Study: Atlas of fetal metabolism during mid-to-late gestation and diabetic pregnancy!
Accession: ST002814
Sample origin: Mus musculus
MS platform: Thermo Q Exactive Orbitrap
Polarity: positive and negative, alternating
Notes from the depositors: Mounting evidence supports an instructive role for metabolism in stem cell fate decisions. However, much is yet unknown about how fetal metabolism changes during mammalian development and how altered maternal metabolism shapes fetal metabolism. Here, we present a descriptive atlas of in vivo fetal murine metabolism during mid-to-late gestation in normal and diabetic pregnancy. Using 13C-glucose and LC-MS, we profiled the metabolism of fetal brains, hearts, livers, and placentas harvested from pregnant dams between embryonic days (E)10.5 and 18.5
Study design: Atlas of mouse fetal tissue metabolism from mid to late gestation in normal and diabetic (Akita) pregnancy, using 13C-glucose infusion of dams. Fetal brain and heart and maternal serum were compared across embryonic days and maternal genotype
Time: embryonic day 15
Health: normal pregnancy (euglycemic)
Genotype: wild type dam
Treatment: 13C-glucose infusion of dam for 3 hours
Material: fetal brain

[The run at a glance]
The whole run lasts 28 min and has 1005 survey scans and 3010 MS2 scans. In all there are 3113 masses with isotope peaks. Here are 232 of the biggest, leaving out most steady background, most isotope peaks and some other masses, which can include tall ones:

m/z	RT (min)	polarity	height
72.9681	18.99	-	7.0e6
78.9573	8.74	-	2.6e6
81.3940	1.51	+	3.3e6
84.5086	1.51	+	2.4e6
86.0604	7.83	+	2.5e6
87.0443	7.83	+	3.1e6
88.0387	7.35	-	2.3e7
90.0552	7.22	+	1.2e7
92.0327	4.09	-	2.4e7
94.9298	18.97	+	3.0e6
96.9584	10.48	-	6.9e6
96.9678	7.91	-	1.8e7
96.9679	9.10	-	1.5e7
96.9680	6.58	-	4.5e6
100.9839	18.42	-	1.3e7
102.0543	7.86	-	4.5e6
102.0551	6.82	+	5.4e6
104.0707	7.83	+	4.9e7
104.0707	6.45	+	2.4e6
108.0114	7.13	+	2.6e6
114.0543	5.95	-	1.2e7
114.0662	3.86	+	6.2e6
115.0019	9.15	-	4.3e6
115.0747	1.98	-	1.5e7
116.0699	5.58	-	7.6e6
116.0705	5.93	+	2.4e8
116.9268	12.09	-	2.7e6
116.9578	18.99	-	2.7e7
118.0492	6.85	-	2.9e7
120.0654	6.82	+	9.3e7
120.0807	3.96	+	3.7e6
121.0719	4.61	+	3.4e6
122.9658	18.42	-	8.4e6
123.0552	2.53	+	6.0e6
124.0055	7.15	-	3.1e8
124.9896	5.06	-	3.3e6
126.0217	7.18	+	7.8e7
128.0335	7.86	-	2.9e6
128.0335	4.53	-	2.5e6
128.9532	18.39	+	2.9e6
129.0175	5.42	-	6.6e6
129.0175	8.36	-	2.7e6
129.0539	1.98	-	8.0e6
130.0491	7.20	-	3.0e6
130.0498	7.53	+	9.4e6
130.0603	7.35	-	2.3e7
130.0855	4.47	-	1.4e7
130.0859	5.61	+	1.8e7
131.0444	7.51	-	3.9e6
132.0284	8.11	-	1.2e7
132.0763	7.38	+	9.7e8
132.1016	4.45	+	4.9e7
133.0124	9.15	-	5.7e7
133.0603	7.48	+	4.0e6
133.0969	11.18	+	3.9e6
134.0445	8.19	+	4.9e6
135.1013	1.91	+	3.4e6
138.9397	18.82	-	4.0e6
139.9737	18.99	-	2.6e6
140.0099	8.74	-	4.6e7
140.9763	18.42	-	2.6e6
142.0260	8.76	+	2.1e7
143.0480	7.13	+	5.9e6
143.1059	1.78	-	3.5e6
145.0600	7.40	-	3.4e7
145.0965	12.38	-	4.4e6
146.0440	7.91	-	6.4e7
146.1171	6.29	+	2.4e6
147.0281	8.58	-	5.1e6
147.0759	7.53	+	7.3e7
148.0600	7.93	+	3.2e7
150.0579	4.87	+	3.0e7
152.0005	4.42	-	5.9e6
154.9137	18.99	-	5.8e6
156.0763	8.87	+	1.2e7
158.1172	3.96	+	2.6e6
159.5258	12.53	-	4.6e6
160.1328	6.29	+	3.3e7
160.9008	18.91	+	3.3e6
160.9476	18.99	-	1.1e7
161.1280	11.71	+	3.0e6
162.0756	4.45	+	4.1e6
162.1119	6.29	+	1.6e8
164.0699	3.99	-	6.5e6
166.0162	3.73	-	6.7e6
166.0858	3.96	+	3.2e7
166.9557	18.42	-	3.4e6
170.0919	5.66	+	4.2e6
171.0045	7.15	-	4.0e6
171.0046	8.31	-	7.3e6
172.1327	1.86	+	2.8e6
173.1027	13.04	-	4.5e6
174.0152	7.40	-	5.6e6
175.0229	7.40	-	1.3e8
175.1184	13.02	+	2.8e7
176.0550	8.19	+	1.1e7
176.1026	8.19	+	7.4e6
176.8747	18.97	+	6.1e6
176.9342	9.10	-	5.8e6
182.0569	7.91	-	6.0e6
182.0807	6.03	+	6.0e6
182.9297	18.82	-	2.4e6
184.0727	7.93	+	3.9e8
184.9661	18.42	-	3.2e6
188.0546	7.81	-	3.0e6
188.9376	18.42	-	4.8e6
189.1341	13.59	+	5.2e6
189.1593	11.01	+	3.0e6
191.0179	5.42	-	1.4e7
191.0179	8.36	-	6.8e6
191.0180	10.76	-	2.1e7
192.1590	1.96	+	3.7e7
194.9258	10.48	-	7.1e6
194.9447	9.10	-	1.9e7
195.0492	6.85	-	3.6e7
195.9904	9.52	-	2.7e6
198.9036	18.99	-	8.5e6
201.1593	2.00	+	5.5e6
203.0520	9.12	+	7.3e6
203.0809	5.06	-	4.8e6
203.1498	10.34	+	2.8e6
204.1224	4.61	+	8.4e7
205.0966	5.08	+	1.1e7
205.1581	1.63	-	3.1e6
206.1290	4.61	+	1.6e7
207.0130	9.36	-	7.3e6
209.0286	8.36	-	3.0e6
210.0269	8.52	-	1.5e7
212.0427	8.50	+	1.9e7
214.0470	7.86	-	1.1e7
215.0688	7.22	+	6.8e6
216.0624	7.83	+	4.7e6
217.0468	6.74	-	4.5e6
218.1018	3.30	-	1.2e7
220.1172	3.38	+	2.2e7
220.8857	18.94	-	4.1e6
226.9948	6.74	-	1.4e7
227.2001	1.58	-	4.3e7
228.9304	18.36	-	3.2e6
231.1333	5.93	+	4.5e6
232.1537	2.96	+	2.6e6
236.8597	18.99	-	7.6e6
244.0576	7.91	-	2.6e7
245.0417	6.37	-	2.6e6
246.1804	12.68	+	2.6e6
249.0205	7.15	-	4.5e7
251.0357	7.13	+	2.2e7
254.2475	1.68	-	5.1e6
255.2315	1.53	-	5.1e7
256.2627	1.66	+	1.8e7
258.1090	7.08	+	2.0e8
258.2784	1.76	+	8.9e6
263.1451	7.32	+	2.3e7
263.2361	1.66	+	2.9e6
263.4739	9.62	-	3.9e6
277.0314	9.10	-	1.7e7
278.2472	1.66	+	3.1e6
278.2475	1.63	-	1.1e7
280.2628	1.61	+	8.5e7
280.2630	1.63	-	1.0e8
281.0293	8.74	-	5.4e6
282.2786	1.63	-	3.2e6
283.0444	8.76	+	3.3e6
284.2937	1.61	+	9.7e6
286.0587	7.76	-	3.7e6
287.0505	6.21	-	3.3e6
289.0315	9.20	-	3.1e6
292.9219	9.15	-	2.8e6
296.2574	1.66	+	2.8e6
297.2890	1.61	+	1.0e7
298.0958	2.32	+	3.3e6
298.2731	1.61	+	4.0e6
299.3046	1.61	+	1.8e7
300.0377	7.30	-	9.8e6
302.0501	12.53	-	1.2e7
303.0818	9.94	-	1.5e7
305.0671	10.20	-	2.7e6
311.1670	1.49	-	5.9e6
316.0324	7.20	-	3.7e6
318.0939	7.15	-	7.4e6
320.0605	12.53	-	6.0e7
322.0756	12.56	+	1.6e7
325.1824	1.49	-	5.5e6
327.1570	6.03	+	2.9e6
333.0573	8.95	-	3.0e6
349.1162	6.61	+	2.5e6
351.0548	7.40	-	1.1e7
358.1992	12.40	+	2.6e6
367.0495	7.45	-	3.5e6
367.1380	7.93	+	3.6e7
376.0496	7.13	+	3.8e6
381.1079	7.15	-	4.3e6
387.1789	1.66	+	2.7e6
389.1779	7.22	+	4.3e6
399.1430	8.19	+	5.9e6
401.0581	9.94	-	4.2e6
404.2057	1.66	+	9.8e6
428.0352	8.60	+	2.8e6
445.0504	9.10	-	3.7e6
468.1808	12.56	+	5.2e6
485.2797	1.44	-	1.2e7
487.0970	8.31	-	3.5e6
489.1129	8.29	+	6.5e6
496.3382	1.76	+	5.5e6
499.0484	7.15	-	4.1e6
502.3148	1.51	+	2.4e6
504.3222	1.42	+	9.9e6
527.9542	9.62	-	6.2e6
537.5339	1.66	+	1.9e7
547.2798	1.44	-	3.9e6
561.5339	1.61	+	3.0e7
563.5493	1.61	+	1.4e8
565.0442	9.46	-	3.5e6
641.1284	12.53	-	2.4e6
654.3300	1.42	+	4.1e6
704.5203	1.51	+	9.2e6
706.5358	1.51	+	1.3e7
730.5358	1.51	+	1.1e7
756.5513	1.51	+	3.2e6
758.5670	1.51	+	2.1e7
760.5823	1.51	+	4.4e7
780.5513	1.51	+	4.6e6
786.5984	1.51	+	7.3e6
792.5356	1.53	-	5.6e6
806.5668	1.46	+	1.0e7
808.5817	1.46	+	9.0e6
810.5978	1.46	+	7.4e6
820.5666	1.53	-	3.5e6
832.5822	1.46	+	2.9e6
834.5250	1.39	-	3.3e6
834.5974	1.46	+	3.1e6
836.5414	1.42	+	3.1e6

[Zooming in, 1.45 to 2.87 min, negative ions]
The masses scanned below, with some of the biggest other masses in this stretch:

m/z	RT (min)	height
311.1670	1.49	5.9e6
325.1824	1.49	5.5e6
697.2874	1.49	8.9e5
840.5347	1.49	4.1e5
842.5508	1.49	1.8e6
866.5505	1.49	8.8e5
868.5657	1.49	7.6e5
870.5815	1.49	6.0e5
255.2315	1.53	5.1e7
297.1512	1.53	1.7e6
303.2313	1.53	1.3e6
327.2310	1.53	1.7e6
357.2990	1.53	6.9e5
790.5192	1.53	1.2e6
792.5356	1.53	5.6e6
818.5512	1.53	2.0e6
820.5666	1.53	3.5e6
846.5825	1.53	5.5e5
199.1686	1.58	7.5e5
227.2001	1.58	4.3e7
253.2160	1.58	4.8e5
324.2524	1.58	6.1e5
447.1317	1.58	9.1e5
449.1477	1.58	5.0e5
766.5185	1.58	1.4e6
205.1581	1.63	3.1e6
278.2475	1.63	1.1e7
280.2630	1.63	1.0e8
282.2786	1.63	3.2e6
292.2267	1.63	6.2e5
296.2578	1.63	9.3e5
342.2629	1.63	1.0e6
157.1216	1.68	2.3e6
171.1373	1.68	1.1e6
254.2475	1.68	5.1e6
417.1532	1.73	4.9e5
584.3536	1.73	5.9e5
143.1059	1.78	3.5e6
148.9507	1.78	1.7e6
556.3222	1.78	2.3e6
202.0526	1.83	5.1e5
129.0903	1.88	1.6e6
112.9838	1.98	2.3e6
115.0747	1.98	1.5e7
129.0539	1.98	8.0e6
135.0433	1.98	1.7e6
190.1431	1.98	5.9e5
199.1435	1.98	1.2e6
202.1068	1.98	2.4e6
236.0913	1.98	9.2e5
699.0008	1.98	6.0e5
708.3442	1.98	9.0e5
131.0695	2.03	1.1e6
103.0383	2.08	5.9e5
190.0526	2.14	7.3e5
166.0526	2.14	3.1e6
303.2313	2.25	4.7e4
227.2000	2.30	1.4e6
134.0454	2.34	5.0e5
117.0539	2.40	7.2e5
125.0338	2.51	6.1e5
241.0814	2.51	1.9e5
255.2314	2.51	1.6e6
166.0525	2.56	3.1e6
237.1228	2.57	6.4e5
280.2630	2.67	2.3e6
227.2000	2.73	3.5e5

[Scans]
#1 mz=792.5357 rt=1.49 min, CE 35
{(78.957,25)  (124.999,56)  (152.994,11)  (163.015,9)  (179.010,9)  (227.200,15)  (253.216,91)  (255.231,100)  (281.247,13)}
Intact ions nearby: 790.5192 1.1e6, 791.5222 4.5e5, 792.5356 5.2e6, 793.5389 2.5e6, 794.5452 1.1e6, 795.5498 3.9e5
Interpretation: [M-H]- of C41H80NO11P; a weak lead is CCCCCCCCCCCCCCCC(=O)OCC(COP(=O)(O)OCCNC(=O)OCCOC)OC(=O)CCCCCCCCCCCCCCC or something close to it. Estimated probability 0.51.

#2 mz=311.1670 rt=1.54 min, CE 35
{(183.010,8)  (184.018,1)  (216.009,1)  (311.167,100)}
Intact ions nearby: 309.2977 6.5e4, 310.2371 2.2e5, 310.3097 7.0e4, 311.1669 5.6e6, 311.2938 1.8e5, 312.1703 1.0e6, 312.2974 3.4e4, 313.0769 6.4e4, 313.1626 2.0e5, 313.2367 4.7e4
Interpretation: Tentative composition C17H27O3S-. A better scan would help confirm this.

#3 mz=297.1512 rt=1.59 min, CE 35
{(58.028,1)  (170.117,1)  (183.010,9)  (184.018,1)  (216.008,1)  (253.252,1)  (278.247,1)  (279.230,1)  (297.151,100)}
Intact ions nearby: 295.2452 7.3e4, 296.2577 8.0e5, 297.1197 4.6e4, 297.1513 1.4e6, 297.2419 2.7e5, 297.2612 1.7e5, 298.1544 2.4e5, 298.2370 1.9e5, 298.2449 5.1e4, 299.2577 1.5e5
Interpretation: C16H25O3S-; most likely C16H26O3S as [M-H]-. No structure assigned.

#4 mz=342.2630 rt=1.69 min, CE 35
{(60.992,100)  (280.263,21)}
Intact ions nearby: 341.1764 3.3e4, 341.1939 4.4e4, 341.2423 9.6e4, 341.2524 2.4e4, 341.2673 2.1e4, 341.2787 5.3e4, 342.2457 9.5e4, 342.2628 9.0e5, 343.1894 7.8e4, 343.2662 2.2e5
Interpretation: The ion is C19H36NO4-. Another ion of the same compound would help confirm this. Much of the strong signal is not assigned to this ion.

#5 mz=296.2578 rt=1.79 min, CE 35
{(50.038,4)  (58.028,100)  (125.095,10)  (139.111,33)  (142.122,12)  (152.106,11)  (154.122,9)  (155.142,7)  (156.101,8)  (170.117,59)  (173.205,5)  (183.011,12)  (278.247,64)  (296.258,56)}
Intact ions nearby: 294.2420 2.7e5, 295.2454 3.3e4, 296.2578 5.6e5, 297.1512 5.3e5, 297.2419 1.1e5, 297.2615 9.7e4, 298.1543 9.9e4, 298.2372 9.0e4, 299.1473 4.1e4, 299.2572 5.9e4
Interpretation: Precursor loses H2O to 278.247. The ion is C18H34NO2-. Much of the strong signal is not assigned to this ion.

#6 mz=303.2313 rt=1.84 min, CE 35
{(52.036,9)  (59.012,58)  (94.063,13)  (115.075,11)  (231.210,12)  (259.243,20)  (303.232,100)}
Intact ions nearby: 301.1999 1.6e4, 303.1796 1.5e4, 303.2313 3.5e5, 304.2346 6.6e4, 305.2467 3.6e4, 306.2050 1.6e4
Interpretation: Precursor loses CO2 to 259.243. The ion is C20H31O2-.

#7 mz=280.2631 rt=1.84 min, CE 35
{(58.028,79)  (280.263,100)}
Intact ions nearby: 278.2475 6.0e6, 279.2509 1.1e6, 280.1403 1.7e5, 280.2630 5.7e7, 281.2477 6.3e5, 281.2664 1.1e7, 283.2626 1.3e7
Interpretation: The ion is C18H34NO-.

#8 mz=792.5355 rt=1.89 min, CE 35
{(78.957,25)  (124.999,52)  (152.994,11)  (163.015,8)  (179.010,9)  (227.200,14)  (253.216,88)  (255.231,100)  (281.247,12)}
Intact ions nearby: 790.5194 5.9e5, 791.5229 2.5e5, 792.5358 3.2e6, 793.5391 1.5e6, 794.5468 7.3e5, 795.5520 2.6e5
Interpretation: Peaks explained: 255.231 C16H31O2-, 253.216 C16H29O2-, 227.200 C14H27O2-. [M-H]- of C41H80NO11P; a weak lead is CCCCCCCCCCCCCCCC(=O)OCC(COP(=O)(O)OCCNC(=O)OCCOC)OC(=O)CCCCCCCCCCCCCCC or something close to it. Estimated probability 0.51.

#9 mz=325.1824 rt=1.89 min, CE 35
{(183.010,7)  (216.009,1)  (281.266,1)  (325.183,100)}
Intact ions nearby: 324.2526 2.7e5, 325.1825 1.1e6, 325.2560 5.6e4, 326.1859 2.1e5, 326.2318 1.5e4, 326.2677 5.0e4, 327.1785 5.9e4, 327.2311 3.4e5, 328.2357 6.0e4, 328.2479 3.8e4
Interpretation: The ion is C18H29O3S-. A better scan would help confirm this.

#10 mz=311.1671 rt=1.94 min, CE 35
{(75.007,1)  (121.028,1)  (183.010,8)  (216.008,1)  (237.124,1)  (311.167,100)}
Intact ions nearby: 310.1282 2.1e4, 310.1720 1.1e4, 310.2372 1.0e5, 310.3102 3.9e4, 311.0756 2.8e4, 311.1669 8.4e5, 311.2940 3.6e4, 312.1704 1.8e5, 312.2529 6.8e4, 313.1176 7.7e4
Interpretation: The ion is C17H27O3S-. A better scan would help confirm this.

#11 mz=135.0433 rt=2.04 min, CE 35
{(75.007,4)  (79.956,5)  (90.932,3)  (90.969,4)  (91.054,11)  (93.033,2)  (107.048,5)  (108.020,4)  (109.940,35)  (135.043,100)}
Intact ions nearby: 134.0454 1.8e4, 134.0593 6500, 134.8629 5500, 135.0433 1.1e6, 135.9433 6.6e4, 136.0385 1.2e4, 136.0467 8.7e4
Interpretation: Precursor loses CO to 107.048, CO2 to 91.054.

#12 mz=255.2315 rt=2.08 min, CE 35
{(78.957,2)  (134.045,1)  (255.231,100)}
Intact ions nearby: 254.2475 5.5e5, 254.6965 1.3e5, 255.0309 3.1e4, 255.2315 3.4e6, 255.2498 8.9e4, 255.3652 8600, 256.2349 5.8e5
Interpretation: C16H31O2-; most likely C16H32O2 as [M-H]-. No structure assigned.

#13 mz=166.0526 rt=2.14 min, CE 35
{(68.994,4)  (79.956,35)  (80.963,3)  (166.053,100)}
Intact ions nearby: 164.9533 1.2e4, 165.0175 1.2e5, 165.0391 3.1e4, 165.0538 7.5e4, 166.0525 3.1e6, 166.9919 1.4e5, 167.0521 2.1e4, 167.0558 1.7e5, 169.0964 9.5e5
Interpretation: Likely inorganic or metal-containing ion. A better scan would help confirm this. Estimated probability 0.78.

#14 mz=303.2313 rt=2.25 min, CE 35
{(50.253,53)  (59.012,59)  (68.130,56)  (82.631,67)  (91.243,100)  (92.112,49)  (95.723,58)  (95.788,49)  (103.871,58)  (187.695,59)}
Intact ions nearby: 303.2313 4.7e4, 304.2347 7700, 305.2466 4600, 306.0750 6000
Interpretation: Tentative composition C20H31O2-. Much of the strong signal is not assigned to this ion.

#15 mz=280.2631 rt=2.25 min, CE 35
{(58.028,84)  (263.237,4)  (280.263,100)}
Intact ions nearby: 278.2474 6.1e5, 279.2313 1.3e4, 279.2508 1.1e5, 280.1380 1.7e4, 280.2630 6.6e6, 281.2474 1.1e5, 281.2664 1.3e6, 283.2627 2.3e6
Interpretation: The ion is C18H34NO-.

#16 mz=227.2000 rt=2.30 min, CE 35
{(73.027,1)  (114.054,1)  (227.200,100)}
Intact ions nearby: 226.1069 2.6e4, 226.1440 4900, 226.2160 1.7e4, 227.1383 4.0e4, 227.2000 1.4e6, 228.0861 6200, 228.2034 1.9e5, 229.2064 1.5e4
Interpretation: The ion is C14H27O2-. A better scan would help confirm this.

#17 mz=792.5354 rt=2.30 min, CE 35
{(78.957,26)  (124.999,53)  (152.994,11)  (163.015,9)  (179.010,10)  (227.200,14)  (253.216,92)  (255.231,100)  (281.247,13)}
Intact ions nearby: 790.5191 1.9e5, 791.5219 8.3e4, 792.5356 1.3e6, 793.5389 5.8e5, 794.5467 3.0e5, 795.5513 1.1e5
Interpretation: Fragments: 281.247 C18H33O2-, 255.231 C16H31O2-, 253.216 C16H29O2-, 227.200 C14H27O2-. [M-H]- of C41H80NO11P; a weak lead is CCCCCCCCCCCCCCCC(=O)OCC(COP(=O)(O)OCCNC(=O)OCCOC)OC(=O)CCCCCCCCCCCCCCC or something close to it. Estimated probability 0.51.

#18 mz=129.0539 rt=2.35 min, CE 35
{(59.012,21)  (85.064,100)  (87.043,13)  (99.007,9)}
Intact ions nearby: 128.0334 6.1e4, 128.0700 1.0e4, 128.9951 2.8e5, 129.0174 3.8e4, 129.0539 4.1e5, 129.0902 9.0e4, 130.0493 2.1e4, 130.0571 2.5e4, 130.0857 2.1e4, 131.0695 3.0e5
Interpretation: Precursor loses CO2 to 85.064. C6H9O3-; most likely C6H10O3 as [M-H]-. No structure assigned. The spectrum may be mixed.

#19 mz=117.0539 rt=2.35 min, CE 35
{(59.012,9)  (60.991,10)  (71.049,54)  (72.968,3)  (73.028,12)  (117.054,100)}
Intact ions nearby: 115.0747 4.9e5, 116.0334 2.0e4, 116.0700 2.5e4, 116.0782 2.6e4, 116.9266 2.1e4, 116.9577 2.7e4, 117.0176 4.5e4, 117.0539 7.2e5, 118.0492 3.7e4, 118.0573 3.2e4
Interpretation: Precursor loses CH2O2 to 71.049, C4H8 to 60.991.

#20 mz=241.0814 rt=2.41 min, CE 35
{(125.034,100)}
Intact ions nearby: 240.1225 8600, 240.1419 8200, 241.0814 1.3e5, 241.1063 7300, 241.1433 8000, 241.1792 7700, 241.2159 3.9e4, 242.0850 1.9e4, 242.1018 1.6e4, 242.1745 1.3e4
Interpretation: C10H13N2O5-; most likely C10H14N2O5 as [M-H]-. No structure assigned. A better scan would help confirm this. Estimated probability 0.70.
Possible structures for C10H14N2O5 [M-H]- (probability): Thymidine, Cc1cn(C2CC(O)C(CO)O2)c(=O)[nH]c1=O, p=0.30; something else, p=0.70

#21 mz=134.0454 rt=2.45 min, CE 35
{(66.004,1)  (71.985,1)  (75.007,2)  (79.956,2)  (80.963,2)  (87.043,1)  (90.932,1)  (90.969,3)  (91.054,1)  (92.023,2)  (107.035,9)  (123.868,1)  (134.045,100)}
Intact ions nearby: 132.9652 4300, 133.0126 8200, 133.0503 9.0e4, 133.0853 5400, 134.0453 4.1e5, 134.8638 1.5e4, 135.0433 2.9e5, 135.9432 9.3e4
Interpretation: Precursor loses HCN to 107.035. The ion is C4H8NO4-. A better scan would help confirm this.

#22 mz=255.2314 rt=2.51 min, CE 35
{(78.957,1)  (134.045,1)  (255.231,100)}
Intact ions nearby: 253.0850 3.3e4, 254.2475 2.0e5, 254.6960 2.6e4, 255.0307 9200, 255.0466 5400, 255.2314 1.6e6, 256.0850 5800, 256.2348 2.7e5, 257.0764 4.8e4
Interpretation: C16H31O2-; most likely C16H32O2 as [M-H]-. No structure assigned.

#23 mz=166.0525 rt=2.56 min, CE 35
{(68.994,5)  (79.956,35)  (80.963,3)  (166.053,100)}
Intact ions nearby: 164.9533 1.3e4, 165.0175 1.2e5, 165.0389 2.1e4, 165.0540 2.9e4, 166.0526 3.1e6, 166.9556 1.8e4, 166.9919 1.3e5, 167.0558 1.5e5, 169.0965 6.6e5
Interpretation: Likely inorganic or metal-containing ion. A better scan would help confirm this. Estimated probability 0.78.

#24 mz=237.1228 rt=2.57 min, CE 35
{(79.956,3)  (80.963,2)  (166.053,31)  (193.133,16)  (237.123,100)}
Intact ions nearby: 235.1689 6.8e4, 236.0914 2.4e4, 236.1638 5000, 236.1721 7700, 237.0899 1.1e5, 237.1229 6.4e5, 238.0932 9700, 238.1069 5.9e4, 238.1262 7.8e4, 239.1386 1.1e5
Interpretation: Precursor loses CO2 to 193.133. Tentative composition C12H17N2O3-. A better scan would help confirm this.

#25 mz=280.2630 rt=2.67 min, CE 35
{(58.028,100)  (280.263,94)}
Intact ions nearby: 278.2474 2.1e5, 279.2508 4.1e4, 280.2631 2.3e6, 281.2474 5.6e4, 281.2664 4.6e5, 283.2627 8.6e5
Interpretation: C18H34NO-; most likely C18H35NO as [M-H]-. No structure assigned. Much of the strong signal is not assigned to this ion.

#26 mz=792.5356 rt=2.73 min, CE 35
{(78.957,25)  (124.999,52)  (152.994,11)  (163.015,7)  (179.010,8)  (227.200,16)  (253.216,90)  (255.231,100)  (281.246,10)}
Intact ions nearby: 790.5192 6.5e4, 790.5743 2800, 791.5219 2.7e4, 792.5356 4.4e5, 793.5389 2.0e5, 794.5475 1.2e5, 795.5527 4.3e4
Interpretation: Fragments: 281.246 C18H33O2-, 255.231 C16H31O2-, 253.216 C16H29O2-, 227.200 C14H27O2-. [M-H]- of C41H80NO11P; a weak lead is CCCCCCCCCCCCCCCC(=O)OCC(COP(=O)(O)OCCNC(=O)OCCOC)OC(=O)CCCCCCCCCCCCCCC or something close to it. Estimated probability 0.51.

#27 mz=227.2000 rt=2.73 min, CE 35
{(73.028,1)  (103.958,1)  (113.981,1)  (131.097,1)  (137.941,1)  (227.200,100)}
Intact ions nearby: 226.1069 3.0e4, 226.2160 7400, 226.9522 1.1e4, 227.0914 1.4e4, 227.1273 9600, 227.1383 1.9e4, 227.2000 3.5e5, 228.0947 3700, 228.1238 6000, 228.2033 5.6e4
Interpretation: Tentative composition C14H27O2-. A better scan would help confirm this.

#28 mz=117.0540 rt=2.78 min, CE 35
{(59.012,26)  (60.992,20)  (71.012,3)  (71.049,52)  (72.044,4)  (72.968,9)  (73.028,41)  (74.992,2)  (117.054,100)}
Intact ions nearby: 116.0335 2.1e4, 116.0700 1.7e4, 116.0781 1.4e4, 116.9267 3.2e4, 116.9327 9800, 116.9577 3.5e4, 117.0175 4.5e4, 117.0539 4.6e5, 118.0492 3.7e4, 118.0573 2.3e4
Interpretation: Precursor loses CH2O2 to 71.049, C4H8 to 60.992.

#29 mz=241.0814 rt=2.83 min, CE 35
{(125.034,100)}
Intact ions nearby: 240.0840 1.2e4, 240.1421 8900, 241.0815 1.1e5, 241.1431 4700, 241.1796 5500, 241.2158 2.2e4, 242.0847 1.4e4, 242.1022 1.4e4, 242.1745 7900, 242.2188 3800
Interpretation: Likely Thymidine, Cc1cn(C2CC(O)C(CO)O2)c(=O)[nH]c1=O (C10H14N2O5, [M-H]-). Estimated probability 0.75.
Possible structures for C10H14N2O5 [M-H]- (probability): Thymidine, Cc1cn(C2CC(O)C(CO)O2)c(=O)[nH]c1=O, p=0.75; something else, p=0.25

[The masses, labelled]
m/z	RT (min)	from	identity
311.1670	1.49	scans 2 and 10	tentatively C17H27O3S-
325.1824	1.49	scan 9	probably C18H29O3S-
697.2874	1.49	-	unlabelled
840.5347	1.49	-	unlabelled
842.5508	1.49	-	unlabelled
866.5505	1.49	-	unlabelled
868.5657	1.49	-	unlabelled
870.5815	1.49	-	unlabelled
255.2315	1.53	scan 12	probably C16H32O2 [M-H]-
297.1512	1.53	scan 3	probably C16H26O3S [M-H]-
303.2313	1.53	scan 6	probably C20H31O2-
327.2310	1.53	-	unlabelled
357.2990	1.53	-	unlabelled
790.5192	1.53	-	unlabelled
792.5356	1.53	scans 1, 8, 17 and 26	tentatively CCCCCCCCCCCCCCCC(=O)OCC(COP(=O)(O)OCCNC(=O)OCCOC)OC(=O)CCCCCCCCCCCCCCC or an isomer, C41H80NO11P [M-H]-
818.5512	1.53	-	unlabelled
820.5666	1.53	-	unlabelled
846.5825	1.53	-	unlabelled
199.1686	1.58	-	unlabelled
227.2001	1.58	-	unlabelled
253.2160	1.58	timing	probably an in-source fragment of the molecule that gives 792.5356 (C41H80NO11P)
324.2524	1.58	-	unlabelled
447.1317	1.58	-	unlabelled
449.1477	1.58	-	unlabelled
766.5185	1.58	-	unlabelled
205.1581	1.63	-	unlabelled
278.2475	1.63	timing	probably [M-H-H2O]- of the molecule that gives 296.2578 (C18H35NO2)
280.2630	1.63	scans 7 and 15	probably C18H34NO-
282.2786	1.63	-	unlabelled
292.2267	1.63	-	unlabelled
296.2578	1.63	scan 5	probably C18H34NO2- (the spectrum may be mixed), which with 342.2629 and 278.2475 fits [M-H]- of C18H35NO2
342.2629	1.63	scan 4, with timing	probably [M+HCOO]- of the molecule that gives 296.2578 (C18H35NO2)
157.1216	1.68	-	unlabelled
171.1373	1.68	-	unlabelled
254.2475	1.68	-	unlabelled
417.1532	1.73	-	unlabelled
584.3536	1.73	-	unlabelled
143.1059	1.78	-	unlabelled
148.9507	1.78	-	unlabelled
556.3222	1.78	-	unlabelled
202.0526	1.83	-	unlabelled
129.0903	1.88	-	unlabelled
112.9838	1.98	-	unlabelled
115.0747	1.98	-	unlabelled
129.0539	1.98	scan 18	probably C6H10O3 [M-H]- (the spectrum may be mixed)
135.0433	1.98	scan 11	unlabelled
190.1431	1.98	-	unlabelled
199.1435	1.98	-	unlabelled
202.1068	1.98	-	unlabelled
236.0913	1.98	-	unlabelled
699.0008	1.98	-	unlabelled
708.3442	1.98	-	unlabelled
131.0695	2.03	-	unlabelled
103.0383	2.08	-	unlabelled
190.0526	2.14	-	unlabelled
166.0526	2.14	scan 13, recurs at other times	probably an inorganic or metal-containing ion (perhaps background, or a peak's tail)
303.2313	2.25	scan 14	tentatively C20H31O2- (the spectrum may be mixed)
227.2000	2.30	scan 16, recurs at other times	probably C14H27O2- (perhaps background, or a peak's tail)
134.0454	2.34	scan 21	probably C4H8NO4-
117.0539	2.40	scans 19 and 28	unlabelled
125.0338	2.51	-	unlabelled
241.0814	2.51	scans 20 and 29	likely Thymidine, C10H14N2O5 [M-H]-
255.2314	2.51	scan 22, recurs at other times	probably C16H32O2 [M-H]- (perhaps background, or a peak's tail)
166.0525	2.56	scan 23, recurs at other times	probably an inorganic or metal-containing ion (perhaps background, or a peak's tail)
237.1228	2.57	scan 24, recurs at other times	tentatively C12H17N2O3- (perhaps background, or a peak's tail)
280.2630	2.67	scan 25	probably C18H35NO [M-H]- (the spectrum may be mixed)
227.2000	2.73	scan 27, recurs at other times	tentatively C14H27O2- (perhaps background, or a peak's tail)

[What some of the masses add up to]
- At 1.53 min, 2 masses probably come from one molecule, tentatively CCCCCCCCCCCCCCCC(=O)OCC(COP(=O)(O)OCCNC(=O)OCCOC)OC(=O)CCCCCCCCCCCCCCC or an isomer (C41H80NO11P): 792.5356 [M-H]- and 253.2160 fragment.
- At 1.63 min, 3 masses probably come from one molecule, C18H35NO2: 296.2578 [M-H]-, 342.2629 [M+HCOO]- and 278.2475 [M-H-H2O]-.